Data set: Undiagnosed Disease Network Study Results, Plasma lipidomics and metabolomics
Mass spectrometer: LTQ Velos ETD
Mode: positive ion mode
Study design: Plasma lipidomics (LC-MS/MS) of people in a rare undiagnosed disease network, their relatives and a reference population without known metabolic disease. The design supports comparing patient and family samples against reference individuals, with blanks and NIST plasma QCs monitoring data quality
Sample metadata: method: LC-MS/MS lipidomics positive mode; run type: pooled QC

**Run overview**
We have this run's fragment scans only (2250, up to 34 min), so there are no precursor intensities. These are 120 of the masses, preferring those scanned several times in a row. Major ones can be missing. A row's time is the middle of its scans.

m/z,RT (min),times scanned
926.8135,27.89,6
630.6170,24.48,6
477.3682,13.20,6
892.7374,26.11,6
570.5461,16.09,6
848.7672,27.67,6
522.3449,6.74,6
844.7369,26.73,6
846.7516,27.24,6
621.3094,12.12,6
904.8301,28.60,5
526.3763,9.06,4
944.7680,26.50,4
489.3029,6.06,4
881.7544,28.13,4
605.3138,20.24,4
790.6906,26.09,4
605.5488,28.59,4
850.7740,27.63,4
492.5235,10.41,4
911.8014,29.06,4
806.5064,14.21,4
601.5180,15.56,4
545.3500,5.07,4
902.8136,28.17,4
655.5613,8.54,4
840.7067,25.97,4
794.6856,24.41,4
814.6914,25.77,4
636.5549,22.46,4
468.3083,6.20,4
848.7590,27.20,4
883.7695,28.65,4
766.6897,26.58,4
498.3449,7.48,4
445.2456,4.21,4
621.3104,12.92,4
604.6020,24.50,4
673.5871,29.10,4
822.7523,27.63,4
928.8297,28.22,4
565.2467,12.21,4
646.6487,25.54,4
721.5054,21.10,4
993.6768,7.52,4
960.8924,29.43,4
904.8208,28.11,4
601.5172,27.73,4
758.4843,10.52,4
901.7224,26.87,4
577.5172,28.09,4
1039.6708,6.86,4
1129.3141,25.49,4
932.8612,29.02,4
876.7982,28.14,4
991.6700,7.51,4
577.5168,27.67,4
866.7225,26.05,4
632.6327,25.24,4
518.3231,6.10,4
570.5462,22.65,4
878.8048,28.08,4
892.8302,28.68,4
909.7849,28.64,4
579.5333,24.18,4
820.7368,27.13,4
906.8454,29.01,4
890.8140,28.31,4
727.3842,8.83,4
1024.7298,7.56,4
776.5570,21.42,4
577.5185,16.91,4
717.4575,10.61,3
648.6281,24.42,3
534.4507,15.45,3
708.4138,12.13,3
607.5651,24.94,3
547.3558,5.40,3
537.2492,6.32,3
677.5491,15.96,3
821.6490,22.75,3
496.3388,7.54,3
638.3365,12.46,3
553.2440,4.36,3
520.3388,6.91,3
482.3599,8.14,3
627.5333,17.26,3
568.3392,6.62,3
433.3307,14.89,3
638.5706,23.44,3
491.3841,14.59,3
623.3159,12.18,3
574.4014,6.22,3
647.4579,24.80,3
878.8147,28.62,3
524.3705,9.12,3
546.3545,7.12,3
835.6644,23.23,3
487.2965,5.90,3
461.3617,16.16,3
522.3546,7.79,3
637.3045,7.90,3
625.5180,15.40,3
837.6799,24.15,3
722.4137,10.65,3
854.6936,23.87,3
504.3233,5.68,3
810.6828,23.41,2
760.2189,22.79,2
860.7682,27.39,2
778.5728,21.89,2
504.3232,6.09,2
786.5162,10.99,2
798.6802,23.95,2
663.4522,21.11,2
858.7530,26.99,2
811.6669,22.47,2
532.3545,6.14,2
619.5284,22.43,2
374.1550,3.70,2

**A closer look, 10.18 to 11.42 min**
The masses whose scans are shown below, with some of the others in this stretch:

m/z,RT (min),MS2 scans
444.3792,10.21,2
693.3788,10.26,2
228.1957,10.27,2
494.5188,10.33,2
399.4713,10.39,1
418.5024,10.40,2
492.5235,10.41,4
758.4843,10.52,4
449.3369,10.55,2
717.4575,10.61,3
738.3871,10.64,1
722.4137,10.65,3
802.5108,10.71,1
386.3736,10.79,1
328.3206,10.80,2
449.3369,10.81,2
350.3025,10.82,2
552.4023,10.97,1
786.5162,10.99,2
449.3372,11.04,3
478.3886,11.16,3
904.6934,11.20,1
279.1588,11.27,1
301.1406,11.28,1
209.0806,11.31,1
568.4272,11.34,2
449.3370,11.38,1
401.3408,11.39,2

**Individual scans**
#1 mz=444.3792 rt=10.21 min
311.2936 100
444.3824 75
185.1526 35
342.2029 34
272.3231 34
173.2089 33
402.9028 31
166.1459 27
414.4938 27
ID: Likely siloxane background ion. This scan alone may not settle the call. Confidence 0.93.

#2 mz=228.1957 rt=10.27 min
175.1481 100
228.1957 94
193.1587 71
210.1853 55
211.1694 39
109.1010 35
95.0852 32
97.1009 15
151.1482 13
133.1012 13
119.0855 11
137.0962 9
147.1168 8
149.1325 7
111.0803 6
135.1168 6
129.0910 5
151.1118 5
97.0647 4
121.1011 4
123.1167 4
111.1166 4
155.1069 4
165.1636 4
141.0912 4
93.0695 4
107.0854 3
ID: The ion is C13H26NO2+. Confidence 1.00. Class: Fatty Acyls.
Peaks: 95.0852 C7H11+; 97.0647 C6H9O+; 97.1009 C7H13+; 109.1010 C8H13+; 111.0803 C7H11O+; 111.1166 C8H15+; 119.0855 C9H11+; 121.1011 C9H13+; 123.1167 C9H15+; 129.0910 C7H13O2+ loss of C6H13N; 133.1012 C10H13+; 135.1168 C10H15+; 147.1168 C11H15+; 149.1325 C11H17+; 151.1118 C10H15O+; 151.1482 C11H19+ loss of C2H7NO2; 175.1481 C13H19+ loss of 2 H2O + NH3; 193.1587 C13H21O+ loss of H2O + NH3; 210.1853 C13H24NO+ loss of H2O; 211.1694 C13H23O2+ loss of NH3; 228.1957 precursor

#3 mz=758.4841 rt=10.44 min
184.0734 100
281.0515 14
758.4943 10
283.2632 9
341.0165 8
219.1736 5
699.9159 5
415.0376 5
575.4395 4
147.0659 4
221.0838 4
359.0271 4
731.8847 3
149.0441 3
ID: Ranked ion formulas (unconfirmed): C43H68NO10+ 0.18. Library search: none.

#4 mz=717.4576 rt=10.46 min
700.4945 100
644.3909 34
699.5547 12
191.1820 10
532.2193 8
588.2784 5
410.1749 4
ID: Ion formula probably C42H61N4O6+. This scan alone may not settle the call. Some main peaks are unassigned, so the spectrum may be mixed.

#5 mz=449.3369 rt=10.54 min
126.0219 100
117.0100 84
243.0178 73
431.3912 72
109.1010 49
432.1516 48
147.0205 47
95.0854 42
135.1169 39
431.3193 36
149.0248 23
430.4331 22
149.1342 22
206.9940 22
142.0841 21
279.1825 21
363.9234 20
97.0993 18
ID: Ion formula probably C26H45N2O4+.

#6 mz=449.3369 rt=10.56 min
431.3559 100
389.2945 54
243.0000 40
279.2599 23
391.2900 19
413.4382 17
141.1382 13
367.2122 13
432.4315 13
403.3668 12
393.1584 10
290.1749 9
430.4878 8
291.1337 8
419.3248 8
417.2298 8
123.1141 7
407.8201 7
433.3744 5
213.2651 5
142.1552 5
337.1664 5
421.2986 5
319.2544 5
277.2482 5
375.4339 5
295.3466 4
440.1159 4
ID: Ion formula probably C26H45N2O4+. This scan alone may not settle the call. Some main peaks are unassigned, so the spectrum may be mixed.

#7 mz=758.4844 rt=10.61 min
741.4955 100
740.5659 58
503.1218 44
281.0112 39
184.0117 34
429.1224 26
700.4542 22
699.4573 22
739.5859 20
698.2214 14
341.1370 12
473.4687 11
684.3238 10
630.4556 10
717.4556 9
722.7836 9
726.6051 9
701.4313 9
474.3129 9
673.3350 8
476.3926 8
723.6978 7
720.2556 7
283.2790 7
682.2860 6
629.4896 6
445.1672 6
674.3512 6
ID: Ion formula probably C44H64N5O6+. This ion alone may not settle the call.

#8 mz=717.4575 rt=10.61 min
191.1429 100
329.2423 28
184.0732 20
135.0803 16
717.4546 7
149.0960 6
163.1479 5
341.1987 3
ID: Likely Antioxidant TH-1790, Cc1cc(C(C)(C)C)c(O)c(C)c1Cn1c(=O)n(Cc2c(C)cc(C(C)(C)C)c(O)c2C)c(=O)n(Cc2c(C)cc(C(C)(C)C)c(O)c2C)c1=O (C42H57N3O6, [M+NH4]+). This scan alone may not settle the call. Confidence 0.76.
Peaks: 135.0803 C9H11O+; 149.0960 C10H13O+; 163.1479 C12H19+; 191.1429 C13H19O+; 329.2423 C17H33N2O4+; 717.4546 precursor
Candidates for C42H57N3O6 [M+NH4]+, with the chance of each: Antioxidant TH-1790, Cc1cc(C(C)(C)C)c(O)c(C)c1Cn1c(=O)n(Cc2c(C)cc(C(C)(C)C)c(O)c2C)c(=O)n(Cc2c(C)cc(C(C)(C)C)c(O)c2C)c1=O: 76%; not listed: 24%

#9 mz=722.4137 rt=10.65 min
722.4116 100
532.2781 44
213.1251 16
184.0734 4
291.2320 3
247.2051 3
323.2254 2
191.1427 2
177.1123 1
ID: Elutes with scan 8, and the two masses fit one molecule, C42H57N3O6, as [M+NH4]+ there and [M+Na]+ here. Tentatively Antioxidant TH-1790, Cc1cc(C(C)(C)C)c(O)c(C)c1Cn1c(=O)n(Cc2c(C)cc(C(C)(C)C)c(O)c2C)c(=O)n(Cc2c(C)cc(C(C)(C)C)c(O)c2C)c1=O (C42H57N3O6, [M+Na]+). Confidence 0.55. Class: Benzene and substituted derivatives.
Peaks: 191.1427 C13H19O+; 213.1251 C13H18NaO+; 247.2051 C17H27O+; 291.2320 C19H31O2+; 722.4116 precursor
Candidates for C42H57N3O6 [M+Na]+, with the chance of each: Antioxidant TH-1790, Cc1cc(C(C)(C)C)c(O)c(C)c1Cn1c(=O)n(Cc2c(C)cc(C(C)(C)C)c(O)c2C)c(=O)n(Cc2c(C)cc(C(C)(C)C)c(O)c2C)c1=O: 55%; CCc1cc(Cn2c(=O)n(Cc3cc(CC)c(O)c(C(C)(C)C)c3)c(=O)n(Cc3cc(CC)c(O)c(C(C)(C)C)c3)c2=O)cc(C(C)(C)C)c1O: 4%; CC(C)c1cc(Cn2c(=O)n(Cc3cc(C(C)C)c(O)c(C(C)C)c3)c(=O)n(Cc3cc(C(C)C)c(O)c(C(C)C)c3)c2=O)cc(C(C)C)c1O: 4%; not listed: 37%

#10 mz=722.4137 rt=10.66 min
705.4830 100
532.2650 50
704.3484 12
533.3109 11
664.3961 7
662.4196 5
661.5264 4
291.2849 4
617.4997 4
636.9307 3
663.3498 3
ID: Elutes with scan 8, and together they fit one molecule, C42H57N3O6, as [M+NH4]+ there and [M+Na]+ here. So this ion is probably C42H57N3NaO6+.

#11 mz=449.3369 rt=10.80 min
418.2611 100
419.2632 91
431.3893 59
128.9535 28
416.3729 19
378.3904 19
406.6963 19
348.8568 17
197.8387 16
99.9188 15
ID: Ion formula probably C26H45N2O4+. This scan alone may not settle the call.

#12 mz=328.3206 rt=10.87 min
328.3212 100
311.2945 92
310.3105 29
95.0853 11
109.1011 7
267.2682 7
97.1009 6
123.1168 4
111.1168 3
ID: [M+H]+ of C20H41NO2; probably NAE 18:0, CCCCCCCCCCCCCCCCCC(=O)NCCO or a near isomer. Confidence 0.70. Class: Organonitrogen compounds.
Peaks: 95.0853 C7H11+; 97.1009 C7H13+; 109.1011 C8H13+; 123.1168 C9H15+; 267.2682 C18H35O+ loss of C2H7NO; 310.3105 C20H40NO+ loss of H2O; 311.2945 C20H39O2+ loss of NH3; 328.3212 precursor

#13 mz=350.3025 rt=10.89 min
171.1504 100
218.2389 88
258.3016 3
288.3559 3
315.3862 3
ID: Appears at about the same time as scan 12, and the two masses fit one molecule, C20H41NO2, as [M+H]+ there and [M+Na]+ here. So this ion is probably C20H41NNaO2+.

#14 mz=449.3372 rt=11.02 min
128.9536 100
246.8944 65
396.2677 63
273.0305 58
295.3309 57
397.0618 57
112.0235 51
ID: Ion formula probably C26H45N2O4+. This scan alone may not settle the call.

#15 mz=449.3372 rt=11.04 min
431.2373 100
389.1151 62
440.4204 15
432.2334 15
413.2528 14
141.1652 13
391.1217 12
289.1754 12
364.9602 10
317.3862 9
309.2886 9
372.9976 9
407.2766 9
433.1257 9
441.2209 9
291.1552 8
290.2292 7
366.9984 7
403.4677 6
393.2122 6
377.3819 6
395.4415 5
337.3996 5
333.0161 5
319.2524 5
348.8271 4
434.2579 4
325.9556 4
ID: Ion formula probably C26H45N2O4+. This scan alone may not settle the call. Some main peaks are unassigned, so the spectrum may be mixed.

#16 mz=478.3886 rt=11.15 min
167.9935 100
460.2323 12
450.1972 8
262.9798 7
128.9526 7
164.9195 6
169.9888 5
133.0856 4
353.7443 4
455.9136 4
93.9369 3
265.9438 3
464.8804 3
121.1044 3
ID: Ion formula probably C29H52NO4+. This scan alone may not settle the call. Some main peaks are unassigned, so the spectrum may be mixed.

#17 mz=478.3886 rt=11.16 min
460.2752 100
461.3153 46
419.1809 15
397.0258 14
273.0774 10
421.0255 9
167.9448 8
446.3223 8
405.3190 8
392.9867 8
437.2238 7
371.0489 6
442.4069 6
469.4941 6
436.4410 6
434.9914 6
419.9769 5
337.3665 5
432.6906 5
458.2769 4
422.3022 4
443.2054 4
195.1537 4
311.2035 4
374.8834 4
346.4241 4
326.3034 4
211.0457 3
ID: Ion formula probably C29H52NO4+. Some main peaks are unassigned, so the spectrum may be mixed.

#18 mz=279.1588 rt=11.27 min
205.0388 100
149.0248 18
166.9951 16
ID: Ion formula probably C16H23O4+. Some main peaks are unassigned, so the spectrum may be mixed.

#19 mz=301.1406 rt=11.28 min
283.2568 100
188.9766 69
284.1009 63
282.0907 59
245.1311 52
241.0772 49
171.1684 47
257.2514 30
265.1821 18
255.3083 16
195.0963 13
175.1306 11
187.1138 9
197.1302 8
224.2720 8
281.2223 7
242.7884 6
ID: Ion formula probably C16H22NaO4+. This scan alone may not settle the call.

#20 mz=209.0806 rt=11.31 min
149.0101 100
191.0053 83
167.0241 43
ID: Ion formula probably C11H13O4+. This scan alone may not settle the call. Some main peaks are unassigned, so the spectrum may be mixed.

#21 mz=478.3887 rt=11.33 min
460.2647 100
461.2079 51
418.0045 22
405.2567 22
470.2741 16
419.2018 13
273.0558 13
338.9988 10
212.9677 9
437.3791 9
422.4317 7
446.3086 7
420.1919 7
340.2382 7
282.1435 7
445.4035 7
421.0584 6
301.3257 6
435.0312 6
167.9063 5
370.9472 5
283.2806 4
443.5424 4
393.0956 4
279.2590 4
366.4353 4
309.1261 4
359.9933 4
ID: Ion formula probably C29H52NO4+. This scan alone may not settle the call. Some main peaks are unassigned, so the spectrum may be mixed.

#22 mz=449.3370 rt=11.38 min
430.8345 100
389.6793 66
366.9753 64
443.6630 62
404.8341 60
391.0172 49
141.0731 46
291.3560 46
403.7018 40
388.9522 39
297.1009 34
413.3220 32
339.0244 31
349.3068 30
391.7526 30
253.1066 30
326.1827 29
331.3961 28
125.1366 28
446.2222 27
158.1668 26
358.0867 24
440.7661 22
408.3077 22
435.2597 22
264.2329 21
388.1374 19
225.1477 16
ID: Ion formula probably C26H45N2O4+. This scan alone may not settle the call. Some main peaks are unassigned, so the spectrum may be mixed.

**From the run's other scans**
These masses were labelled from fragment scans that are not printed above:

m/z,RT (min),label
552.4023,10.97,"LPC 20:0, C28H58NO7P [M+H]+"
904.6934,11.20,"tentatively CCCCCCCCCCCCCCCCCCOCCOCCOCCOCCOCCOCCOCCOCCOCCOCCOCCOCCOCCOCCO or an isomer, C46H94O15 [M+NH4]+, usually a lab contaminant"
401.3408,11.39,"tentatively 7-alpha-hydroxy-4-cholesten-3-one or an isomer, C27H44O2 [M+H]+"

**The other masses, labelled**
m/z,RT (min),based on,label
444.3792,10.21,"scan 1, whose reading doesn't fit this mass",unassigned
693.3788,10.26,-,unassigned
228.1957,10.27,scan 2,C13H26NO2+
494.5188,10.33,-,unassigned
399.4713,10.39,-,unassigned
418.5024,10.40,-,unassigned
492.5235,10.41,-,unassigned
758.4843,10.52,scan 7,tentatively C44H64N5O6+
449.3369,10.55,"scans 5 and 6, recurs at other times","tentatively C26H45N2O4+ (perhaps background, or a peak's tail)"
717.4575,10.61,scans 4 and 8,"likely Antioxidant TH-1790, C42H57N3O6 [M+NH4]+, usually a lab contaminant"
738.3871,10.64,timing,"probably [M+K]+ of the molecule that gives 717.4575 (likely Antioxidant TH-1790), usually a lab contaminant"
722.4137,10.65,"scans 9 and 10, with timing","probably [M+Na]+ of the molecule that gives 717.4575 (likely Antioxidant TH-1790), usually a lab contaminant"
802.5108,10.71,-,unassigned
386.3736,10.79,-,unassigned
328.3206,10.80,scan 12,"likely NAE 18:0 or an isomer, C20H41NO2 [M+H]+"
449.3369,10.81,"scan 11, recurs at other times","tentatively C26H45N2O4+ (perhaps background, or a peak's tail)"
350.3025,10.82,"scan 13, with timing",probably [M+Na]+ of the molecule that gives 328.3206 (likely NAE 18:0 or an isomer)
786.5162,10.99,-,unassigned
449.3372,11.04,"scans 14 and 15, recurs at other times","tentatively C26H45N2O4+ (perhaps background, or a peak's tail)"
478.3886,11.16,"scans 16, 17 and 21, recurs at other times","tentatively C29H52NO4+ (the spectrum may be mixed) (perhaps background, or a peak's tail)"
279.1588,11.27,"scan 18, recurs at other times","tentatively C16H23O4+ (the spectrum may be mixed) (perhaps background, or a peak's tail)"
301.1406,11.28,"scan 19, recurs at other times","tentatively C16H22NaO4+ (perhaps background, or a peak's tail)"
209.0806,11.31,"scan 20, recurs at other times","tentatively C11H13O4+ (the spectrum may be mixed) (perhaps background, or a peak's tail)"
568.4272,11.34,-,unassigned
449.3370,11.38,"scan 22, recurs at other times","tentatively C26H45N2O4+ (the spectrum may be mixed) (perhaps background, or a peak's tail)"

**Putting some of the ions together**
- At 10.61 min, 3 masses probably come from one molecule, likely Antioxidant TH-1790 (C42H57N3O6), usually a lab contaminant: 717.4575 [M+NH4]+, 722.4137 [M+Na]+ and 738.3871 [M+K]+.
- At 10.80 min, 2 masses probably come from one molecule, likely NAE 18:0 or an isomer (C20H41NO2): 328.3206 [M+H]+ and 350.3025 [M+Na]+.